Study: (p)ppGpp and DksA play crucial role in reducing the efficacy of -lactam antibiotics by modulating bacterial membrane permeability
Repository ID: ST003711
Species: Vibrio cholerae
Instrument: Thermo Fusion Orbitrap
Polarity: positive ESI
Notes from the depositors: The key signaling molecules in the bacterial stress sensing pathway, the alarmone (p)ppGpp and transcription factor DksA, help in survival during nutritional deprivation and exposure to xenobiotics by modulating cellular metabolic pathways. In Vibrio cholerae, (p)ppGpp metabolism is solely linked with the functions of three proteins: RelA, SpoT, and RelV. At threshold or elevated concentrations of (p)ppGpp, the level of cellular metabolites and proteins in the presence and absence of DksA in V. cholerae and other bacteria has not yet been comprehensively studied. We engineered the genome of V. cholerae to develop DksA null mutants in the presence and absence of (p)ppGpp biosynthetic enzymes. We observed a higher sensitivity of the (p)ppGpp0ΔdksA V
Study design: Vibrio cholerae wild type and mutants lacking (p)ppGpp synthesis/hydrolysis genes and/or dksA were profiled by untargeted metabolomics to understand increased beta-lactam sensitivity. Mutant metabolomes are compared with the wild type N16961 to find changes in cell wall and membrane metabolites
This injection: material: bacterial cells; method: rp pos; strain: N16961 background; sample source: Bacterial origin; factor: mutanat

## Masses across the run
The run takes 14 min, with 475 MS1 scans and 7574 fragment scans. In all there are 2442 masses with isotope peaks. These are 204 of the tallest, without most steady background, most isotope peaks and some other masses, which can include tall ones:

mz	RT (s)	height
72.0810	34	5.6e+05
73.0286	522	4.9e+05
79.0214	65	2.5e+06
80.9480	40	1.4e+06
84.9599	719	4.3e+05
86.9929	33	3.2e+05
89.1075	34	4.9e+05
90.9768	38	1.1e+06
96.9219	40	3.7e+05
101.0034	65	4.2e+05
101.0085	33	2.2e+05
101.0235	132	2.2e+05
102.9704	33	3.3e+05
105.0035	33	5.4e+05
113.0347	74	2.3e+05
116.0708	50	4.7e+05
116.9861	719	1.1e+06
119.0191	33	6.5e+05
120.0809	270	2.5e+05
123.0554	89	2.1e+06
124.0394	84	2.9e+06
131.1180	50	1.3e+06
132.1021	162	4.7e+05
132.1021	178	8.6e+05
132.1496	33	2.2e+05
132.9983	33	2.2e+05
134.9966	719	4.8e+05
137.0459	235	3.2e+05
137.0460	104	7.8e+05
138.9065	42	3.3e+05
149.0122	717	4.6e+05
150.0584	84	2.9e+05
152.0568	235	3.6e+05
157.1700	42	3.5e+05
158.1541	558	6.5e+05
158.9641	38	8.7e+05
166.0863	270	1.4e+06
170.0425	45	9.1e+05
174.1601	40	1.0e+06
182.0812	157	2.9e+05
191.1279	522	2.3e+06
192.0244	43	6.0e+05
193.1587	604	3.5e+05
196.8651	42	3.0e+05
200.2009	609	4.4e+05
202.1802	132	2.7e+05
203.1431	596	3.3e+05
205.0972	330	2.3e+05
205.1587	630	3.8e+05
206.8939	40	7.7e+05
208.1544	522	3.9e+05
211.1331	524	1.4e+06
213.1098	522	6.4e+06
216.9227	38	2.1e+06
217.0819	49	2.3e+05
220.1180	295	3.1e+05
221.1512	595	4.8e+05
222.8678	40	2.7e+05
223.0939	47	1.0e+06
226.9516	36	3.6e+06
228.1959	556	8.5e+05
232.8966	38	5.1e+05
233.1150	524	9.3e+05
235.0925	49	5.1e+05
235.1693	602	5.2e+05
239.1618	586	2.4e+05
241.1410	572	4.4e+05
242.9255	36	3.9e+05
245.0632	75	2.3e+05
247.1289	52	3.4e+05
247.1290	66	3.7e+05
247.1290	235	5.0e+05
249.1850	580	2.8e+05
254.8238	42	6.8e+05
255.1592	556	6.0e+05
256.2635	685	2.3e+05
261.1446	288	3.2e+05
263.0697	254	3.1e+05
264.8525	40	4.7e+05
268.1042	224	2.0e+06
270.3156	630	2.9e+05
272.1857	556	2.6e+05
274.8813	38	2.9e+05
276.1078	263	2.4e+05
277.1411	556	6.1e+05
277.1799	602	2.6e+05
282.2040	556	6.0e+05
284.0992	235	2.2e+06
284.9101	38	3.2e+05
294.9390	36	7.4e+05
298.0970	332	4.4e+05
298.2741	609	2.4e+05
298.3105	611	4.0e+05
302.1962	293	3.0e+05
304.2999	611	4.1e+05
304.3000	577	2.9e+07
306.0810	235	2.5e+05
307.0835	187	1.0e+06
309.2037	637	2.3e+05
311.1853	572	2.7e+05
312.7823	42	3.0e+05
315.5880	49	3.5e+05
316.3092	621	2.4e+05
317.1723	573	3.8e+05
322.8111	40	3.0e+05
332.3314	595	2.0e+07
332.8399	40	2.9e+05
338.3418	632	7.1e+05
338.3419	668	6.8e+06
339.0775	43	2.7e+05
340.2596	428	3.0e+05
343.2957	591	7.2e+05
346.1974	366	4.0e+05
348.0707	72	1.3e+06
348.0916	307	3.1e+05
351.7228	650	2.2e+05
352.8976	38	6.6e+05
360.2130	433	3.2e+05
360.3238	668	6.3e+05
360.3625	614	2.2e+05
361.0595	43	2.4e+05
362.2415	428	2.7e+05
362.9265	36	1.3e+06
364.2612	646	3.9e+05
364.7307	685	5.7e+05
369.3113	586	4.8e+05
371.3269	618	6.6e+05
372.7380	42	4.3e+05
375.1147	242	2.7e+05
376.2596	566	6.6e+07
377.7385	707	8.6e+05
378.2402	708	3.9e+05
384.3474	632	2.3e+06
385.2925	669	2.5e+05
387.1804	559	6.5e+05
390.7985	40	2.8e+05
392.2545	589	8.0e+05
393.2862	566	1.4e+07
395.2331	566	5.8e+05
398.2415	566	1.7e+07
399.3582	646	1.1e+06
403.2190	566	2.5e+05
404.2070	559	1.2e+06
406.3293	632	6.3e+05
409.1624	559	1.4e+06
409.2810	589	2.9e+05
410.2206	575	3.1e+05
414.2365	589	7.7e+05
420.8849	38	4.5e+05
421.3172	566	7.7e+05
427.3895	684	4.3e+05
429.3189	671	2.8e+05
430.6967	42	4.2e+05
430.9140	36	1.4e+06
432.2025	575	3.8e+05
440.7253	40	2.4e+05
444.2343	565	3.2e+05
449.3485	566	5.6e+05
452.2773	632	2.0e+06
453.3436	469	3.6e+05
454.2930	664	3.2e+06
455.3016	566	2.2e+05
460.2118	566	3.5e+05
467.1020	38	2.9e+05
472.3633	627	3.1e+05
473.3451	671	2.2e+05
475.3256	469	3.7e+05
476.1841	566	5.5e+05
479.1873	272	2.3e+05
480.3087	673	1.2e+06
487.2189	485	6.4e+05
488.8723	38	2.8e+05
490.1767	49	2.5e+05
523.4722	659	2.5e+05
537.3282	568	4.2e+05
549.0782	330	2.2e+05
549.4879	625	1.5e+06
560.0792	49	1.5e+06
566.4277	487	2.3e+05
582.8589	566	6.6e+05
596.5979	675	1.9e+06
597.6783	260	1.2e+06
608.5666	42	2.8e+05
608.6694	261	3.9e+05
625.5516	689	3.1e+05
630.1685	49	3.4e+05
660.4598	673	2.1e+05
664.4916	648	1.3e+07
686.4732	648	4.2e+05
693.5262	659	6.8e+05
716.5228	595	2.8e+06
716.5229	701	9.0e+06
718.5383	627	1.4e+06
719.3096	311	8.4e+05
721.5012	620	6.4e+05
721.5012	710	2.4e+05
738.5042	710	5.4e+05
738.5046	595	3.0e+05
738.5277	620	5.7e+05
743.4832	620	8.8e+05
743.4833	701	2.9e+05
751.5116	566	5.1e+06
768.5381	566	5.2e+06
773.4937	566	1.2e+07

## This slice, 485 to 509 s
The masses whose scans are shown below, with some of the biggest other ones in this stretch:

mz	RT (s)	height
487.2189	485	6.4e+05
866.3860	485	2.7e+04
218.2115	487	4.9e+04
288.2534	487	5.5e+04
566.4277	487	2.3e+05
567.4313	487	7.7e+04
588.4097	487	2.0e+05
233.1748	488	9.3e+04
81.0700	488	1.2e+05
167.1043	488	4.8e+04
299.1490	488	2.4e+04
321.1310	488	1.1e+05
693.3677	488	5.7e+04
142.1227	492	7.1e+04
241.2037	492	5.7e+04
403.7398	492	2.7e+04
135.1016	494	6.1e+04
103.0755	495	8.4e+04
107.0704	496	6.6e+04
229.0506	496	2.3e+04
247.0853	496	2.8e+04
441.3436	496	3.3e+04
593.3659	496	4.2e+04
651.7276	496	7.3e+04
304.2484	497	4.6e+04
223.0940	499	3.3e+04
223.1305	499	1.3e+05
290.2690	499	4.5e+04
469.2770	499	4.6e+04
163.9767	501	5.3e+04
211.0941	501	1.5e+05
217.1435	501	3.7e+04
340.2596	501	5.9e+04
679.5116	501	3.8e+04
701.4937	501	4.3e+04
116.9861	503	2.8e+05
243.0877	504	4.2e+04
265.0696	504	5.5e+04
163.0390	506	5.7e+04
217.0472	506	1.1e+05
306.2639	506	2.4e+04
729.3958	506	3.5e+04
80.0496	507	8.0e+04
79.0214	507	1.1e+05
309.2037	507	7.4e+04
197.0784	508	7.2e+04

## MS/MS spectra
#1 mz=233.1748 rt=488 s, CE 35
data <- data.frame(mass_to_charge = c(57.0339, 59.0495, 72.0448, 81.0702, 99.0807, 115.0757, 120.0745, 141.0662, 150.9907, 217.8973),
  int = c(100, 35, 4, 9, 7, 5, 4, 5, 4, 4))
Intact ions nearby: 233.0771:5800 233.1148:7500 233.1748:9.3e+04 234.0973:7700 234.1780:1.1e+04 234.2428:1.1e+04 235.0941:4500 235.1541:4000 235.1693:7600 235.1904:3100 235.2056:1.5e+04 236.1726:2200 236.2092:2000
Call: The ion is C12H25O4+. (p = 0.98).
Possible structures (probability):
5% C=CCOCC(C)OCC(C)OCC(C)O as [M+H]+
5% Tetrapropylene glycol, CC(O)COC(C)COC(C)COC(C)CO as [M+H-H2O]+
90% not listed
Assigned peaks:
115.0757 = C6H11O2+ (C6H14O2 lost)
99.0807 = C6H11O+ (C6H14O3 lost)
81.0702 = C6H9+
59.0495 = C3H7O+ (C9H18O3 lost)
57.0339 = C3H5O+ (C9H20O3 lost)

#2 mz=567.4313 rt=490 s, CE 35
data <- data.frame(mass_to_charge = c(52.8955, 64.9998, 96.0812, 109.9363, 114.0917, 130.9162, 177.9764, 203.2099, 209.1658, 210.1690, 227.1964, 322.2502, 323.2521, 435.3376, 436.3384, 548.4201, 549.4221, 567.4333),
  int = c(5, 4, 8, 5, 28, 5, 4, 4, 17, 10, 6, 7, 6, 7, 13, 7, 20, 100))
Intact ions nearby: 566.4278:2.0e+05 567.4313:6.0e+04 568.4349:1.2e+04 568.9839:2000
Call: Ion formula probably C30H56N5O5+. What was isolated is the M+1 isotope of that ion.

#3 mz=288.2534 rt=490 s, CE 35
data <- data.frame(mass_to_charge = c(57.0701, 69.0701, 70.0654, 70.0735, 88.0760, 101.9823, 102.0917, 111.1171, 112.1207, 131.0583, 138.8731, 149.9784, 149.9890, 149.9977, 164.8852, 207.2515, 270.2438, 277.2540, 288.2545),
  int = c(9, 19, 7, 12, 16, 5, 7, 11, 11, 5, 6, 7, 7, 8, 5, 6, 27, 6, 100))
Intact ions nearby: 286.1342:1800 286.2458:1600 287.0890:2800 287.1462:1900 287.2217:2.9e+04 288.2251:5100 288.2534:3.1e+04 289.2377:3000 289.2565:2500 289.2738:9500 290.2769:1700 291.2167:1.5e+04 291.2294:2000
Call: The ion is C16H34NO3+. (p = 0.99).
Assigned peaks:
288.2545 = precursor
270.2438 = C16H32NO2+ (H2O lost)
111.1171 = C8H15+ (C8H19NO3 lost)
69.0701 = C5H9+
57.0701 = C4H9+

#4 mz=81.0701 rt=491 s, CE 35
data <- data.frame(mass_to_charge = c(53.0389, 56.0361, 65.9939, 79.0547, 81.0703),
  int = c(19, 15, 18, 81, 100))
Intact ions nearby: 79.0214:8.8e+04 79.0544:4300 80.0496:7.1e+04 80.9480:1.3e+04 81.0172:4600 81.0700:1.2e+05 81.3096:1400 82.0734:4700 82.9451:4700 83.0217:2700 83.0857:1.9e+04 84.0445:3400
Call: Ion formula probably C6H9+. Possibly formed in the source.

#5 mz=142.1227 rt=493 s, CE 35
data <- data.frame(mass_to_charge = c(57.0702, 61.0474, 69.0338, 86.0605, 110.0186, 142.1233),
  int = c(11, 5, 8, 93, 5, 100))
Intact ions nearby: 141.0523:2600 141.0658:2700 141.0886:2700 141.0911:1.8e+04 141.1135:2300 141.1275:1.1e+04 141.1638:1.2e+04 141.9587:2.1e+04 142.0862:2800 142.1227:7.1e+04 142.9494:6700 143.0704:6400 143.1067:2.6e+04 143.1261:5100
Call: Likely formula C8H15NO ([M+H]+, ion C8H16NO+). (p = 0.82).
Possible structures for C8H15NO [M+H]+ (probability):
10% 1-(2-methylpropyl)pyrrolidin-2-one, CC(C)CN1CCCC1=O
9% 1-butylpyrrolidin-2-one, CCCCN1CCCC1=O
81% not listed
Assigned peaks:
142.1233 = precursor
86.0605 = C4H8NO+ (C4H8 lost)
69.0338 = C4H5O+ (C4H11N lost)
57.0702 = C4H9+ (C4H7NO lost)

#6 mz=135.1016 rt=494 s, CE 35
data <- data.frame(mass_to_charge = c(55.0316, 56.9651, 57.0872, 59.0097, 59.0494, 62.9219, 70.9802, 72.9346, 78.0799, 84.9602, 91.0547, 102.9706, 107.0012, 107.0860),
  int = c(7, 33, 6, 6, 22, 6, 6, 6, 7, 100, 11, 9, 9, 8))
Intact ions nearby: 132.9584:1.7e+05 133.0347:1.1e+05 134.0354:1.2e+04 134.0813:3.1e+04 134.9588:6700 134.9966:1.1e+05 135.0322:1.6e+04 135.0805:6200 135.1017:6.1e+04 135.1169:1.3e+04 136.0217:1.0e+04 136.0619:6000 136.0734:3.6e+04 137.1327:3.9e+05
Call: Ion formula probably C6H15O3+. Some main peaks are unassigned, so the spectrum may be mixed. The spectrum may be mixed.

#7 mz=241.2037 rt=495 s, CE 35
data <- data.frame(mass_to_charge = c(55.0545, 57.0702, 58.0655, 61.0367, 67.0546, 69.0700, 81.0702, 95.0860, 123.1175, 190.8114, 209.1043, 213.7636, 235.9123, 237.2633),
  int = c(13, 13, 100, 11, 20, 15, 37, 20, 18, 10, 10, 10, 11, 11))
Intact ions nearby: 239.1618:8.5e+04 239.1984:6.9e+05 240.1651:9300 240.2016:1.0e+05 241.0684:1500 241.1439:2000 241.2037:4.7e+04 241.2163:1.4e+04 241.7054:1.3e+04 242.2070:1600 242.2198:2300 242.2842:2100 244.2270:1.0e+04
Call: By mass alone: 58.0655 C3H8N+.

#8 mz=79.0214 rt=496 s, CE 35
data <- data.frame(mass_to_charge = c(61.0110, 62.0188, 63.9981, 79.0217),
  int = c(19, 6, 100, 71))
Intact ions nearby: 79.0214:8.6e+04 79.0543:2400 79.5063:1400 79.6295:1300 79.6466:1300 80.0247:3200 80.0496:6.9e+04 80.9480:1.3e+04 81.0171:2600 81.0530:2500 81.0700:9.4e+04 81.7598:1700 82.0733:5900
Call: Dimethyl sulfoxide, C[S+](C)[O-]; C2H6OS, [M+H]+. No standard was run. (p = 0.90).
Possible structures for C2H6OS [M+H]+ (probability):
90% Dimethyl sulfoxide, C[S+](C)[O-]
10% not listed
Assigned peaks:
79.0217 = precursor
61.0110 = C2H5S+ (H2O lost)

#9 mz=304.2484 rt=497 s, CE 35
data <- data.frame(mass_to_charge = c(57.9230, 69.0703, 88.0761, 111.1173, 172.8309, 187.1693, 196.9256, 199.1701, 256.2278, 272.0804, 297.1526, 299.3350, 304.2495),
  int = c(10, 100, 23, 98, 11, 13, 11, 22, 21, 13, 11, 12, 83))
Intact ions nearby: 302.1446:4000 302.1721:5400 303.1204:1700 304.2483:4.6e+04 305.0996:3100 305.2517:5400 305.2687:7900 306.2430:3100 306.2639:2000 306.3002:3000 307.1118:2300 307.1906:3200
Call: Ion formula probably C16H34NO4+. (p = 0.80).
Possible structures for C16H30O4 [M+NH4]+ (probability):
26% 2,2,4-Trimethyl-1,3-pentadienol diisobutyrate, CC(C)C(=O)OCC(C)(C)C(OC(=O)C(C)C)C(C)C
74% not listed
Assigned peaks:
304.2495 = precursor
256.2278 = C15H30NO2+ (CH4O2 lost)
199.1701 = C12H23O2+ (C4H11NO2 lost)
187.1693 = C11H23O2+ (C5H11NO2 lost)
111.1173 = C8H15+ (C8H19NO4 lost)
88.0761 = C4H10NO+
69.0703 = C5H9+

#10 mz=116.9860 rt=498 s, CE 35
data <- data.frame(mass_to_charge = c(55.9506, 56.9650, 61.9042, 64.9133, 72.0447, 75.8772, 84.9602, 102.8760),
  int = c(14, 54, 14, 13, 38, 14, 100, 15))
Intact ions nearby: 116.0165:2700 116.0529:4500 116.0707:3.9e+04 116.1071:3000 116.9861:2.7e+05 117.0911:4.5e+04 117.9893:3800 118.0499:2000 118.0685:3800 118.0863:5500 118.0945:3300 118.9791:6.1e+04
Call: Likely inorganic or metal-containing ion. (p = 0.80)

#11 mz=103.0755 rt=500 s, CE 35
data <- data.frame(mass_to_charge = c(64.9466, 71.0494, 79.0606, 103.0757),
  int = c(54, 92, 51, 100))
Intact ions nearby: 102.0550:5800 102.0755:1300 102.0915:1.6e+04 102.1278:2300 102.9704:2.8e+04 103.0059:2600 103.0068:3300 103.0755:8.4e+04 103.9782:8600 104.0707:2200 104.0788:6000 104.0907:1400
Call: Likely formula C5H10O2 ([M+H]+, ion C5H11O2+).

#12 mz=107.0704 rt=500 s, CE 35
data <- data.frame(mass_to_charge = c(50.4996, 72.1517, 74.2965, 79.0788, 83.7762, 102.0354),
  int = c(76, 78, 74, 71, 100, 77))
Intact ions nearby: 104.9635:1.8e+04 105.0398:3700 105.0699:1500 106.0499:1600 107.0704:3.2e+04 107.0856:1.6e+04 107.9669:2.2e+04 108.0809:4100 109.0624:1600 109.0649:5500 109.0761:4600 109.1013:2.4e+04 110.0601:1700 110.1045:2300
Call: Ion formula probably C4H11O3+. Another ion of the same compound would help confirm this. Some main peaks are unassigned, so the spectrum may be mixed.

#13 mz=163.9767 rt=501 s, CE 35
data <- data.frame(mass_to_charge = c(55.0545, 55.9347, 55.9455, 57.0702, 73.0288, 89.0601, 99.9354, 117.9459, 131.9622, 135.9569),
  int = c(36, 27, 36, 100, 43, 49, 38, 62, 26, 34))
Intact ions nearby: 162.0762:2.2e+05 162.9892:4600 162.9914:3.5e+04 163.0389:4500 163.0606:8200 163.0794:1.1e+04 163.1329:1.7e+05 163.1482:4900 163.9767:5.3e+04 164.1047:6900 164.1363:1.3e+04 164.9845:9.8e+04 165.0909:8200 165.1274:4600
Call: Reads as iron adduct ion (FeC3H8O4+). This scan alone may not settle the call. (p = 0.83)

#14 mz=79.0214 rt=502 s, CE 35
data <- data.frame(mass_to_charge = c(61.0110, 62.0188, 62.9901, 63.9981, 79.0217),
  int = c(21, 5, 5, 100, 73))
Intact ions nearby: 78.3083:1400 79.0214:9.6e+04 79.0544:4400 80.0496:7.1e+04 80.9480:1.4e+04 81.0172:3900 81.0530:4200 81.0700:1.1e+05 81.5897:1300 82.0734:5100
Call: [M+H]+ of C2H6OS; probably Dimethyl sulfoxide, C[S+](C)[O-] or a near isomer. (p = 0.77).
Possible structures for C2H6OS [M+H]+ (probability):
45% Dimethyl sulfoxide, C[S+](C)[O-]
55% not listed
Assigned peaks:
79.0217 = precursor
62.9901 = CH3OS+ (CH4 lost)
61.0110 = C2H5S+ (H2O lost)

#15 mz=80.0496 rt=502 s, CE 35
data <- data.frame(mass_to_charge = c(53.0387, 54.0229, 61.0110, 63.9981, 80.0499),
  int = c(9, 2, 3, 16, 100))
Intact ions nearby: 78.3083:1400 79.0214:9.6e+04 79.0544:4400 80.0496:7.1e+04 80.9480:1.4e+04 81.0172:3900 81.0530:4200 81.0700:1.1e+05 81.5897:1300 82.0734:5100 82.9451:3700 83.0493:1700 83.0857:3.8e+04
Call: Ion formula probably C5H6N+.

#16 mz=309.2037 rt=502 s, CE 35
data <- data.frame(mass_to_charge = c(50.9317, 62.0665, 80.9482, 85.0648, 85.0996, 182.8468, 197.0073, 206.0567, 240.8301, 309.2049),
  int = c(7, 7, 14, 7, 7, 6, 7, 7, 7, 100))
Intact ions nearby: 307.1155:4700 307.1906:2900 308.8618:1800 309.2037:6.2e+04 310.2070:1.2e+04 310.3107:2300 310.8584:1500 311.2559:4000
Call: The ion is C16H30NaO4+. Another ion of the same compound would help confirm this.

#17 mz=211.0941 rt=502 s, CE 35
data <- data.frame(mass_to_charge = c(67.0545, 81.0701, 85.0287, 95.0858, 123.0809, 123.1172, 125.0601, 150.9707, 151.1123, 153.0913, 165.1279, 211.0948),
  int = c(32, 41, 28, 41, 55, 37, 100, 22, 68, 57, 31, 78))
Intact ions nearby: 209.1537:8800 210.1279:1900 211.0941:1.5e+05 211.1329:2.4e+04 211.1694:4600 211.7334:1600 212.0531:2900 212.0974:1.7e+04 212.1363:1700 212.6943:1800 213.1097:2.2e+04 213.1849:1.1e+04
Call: Ion formula probably C9H16NaO4+. (p = 0.77).
Possible structures for C9H16O4 [M+Na]+ (probability):
21% Azelaic acid, O=C(O)CCCCCCCC(=O)O
79% not listed
Assigned peaks:
211.0948 = precursor
153.0913 = C9H13O2+
125.0601 = C7H9O2+
123.0809 = C8H11O+
95.0858 = C7H11+ (C2H5NaO4 lost)
85.0287 = C4H5O2+ (C5H11NaO2 lost)
81.0701 = C6H9+ (C3H7NaO4 lost)
67.0545 = C5H7+ (C4H9NaO4 lost)

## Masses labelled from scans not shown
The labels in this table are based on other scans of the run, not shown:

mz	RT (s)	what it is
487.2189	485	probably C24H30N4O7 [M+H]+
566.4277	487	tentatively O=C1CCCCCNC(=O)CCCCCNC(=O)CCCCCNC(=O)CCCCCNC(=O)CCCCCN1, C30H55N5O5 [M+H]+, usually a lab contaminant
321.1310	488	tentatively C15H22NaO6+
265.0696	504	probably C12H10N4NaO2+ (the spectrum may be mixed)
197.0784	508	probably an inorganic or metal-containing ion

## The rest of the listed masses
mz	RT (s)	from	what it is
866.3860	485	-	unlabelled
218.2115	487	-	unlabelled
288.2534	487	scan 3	C16H34NO3+
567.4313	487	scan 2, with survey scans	probably an isotope peak of 566.4277
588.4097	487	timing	probably [M+Na]+ of the molecule that gives 566.4277 (C30H55N5O5), usually a lab contaminant
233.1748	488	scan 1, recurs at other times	C12H25O4+ (perhaps background, or a peak's tail)
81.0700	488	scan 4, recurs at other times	tentatively C6H9+ (perhaps background, or a peak's tail)
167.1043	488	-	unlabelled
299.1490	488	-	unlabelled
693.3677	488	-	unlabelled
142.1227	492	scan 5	probably C8H15NO [M+H]+
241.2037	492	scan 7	unlabelled
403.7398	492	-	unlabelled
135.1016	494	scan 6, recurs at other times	tentatively C6H15O3+ (the spectrum may be mixed) (perhaps background, or a peak's tail)
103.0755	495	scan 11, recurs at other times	probably C5H10O2 [M+H]+ (perhaps background, or a peak's tail)
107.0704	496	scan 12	tentatively C4H11O3+ (the spectrum may be mixed)
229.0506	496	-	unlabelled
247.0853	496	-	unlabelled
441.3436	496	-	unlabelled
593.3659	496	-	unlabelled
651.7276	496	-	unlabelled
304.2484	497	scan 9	tentatively C16H34NO4+
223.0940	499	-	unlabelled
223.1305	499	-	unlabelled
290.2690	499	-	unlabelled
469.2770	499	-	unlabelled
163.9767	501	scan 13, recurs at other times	probably an iron adduct ion (perhaps background, or a peak's tail)
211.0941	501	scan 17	tentatively C9H16NaO4+
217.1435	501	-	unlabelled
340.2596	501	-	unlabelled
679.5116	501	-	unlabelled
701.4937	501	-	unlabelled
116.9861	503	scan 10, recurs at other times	probably an inorganic or metal-containing ion (perhaps background, or a peak's tail)
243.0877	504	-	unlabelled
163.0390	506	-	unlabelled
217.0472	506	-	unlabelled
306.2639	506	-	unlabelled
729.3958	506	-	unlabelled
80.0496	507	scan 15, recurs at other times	tentatively C5H6N+ (perhaps background, or a peak's tail)
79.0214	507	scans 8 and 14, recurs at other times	Dimethyl sulfoxide, C2H6OS [M+H]+, usually a lab contaminant (perhaps background, or a peak's tail)
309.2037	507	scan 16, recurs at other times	probably C16H30NaO4+ (perhaps background, or a peak's tail)

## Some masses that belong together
- At 487 s, 2 masses probably come from one molecule, tentatively O=C1CCCCCNC(=O)CCCCCNC(=O)CCCCCNC(=O)CCCCCNC(=O)CCCCCN1 (C30H55N5O5), usually a lab contaminant: 566.4277 [M+H]+ and 588.4097 [M+Na]+.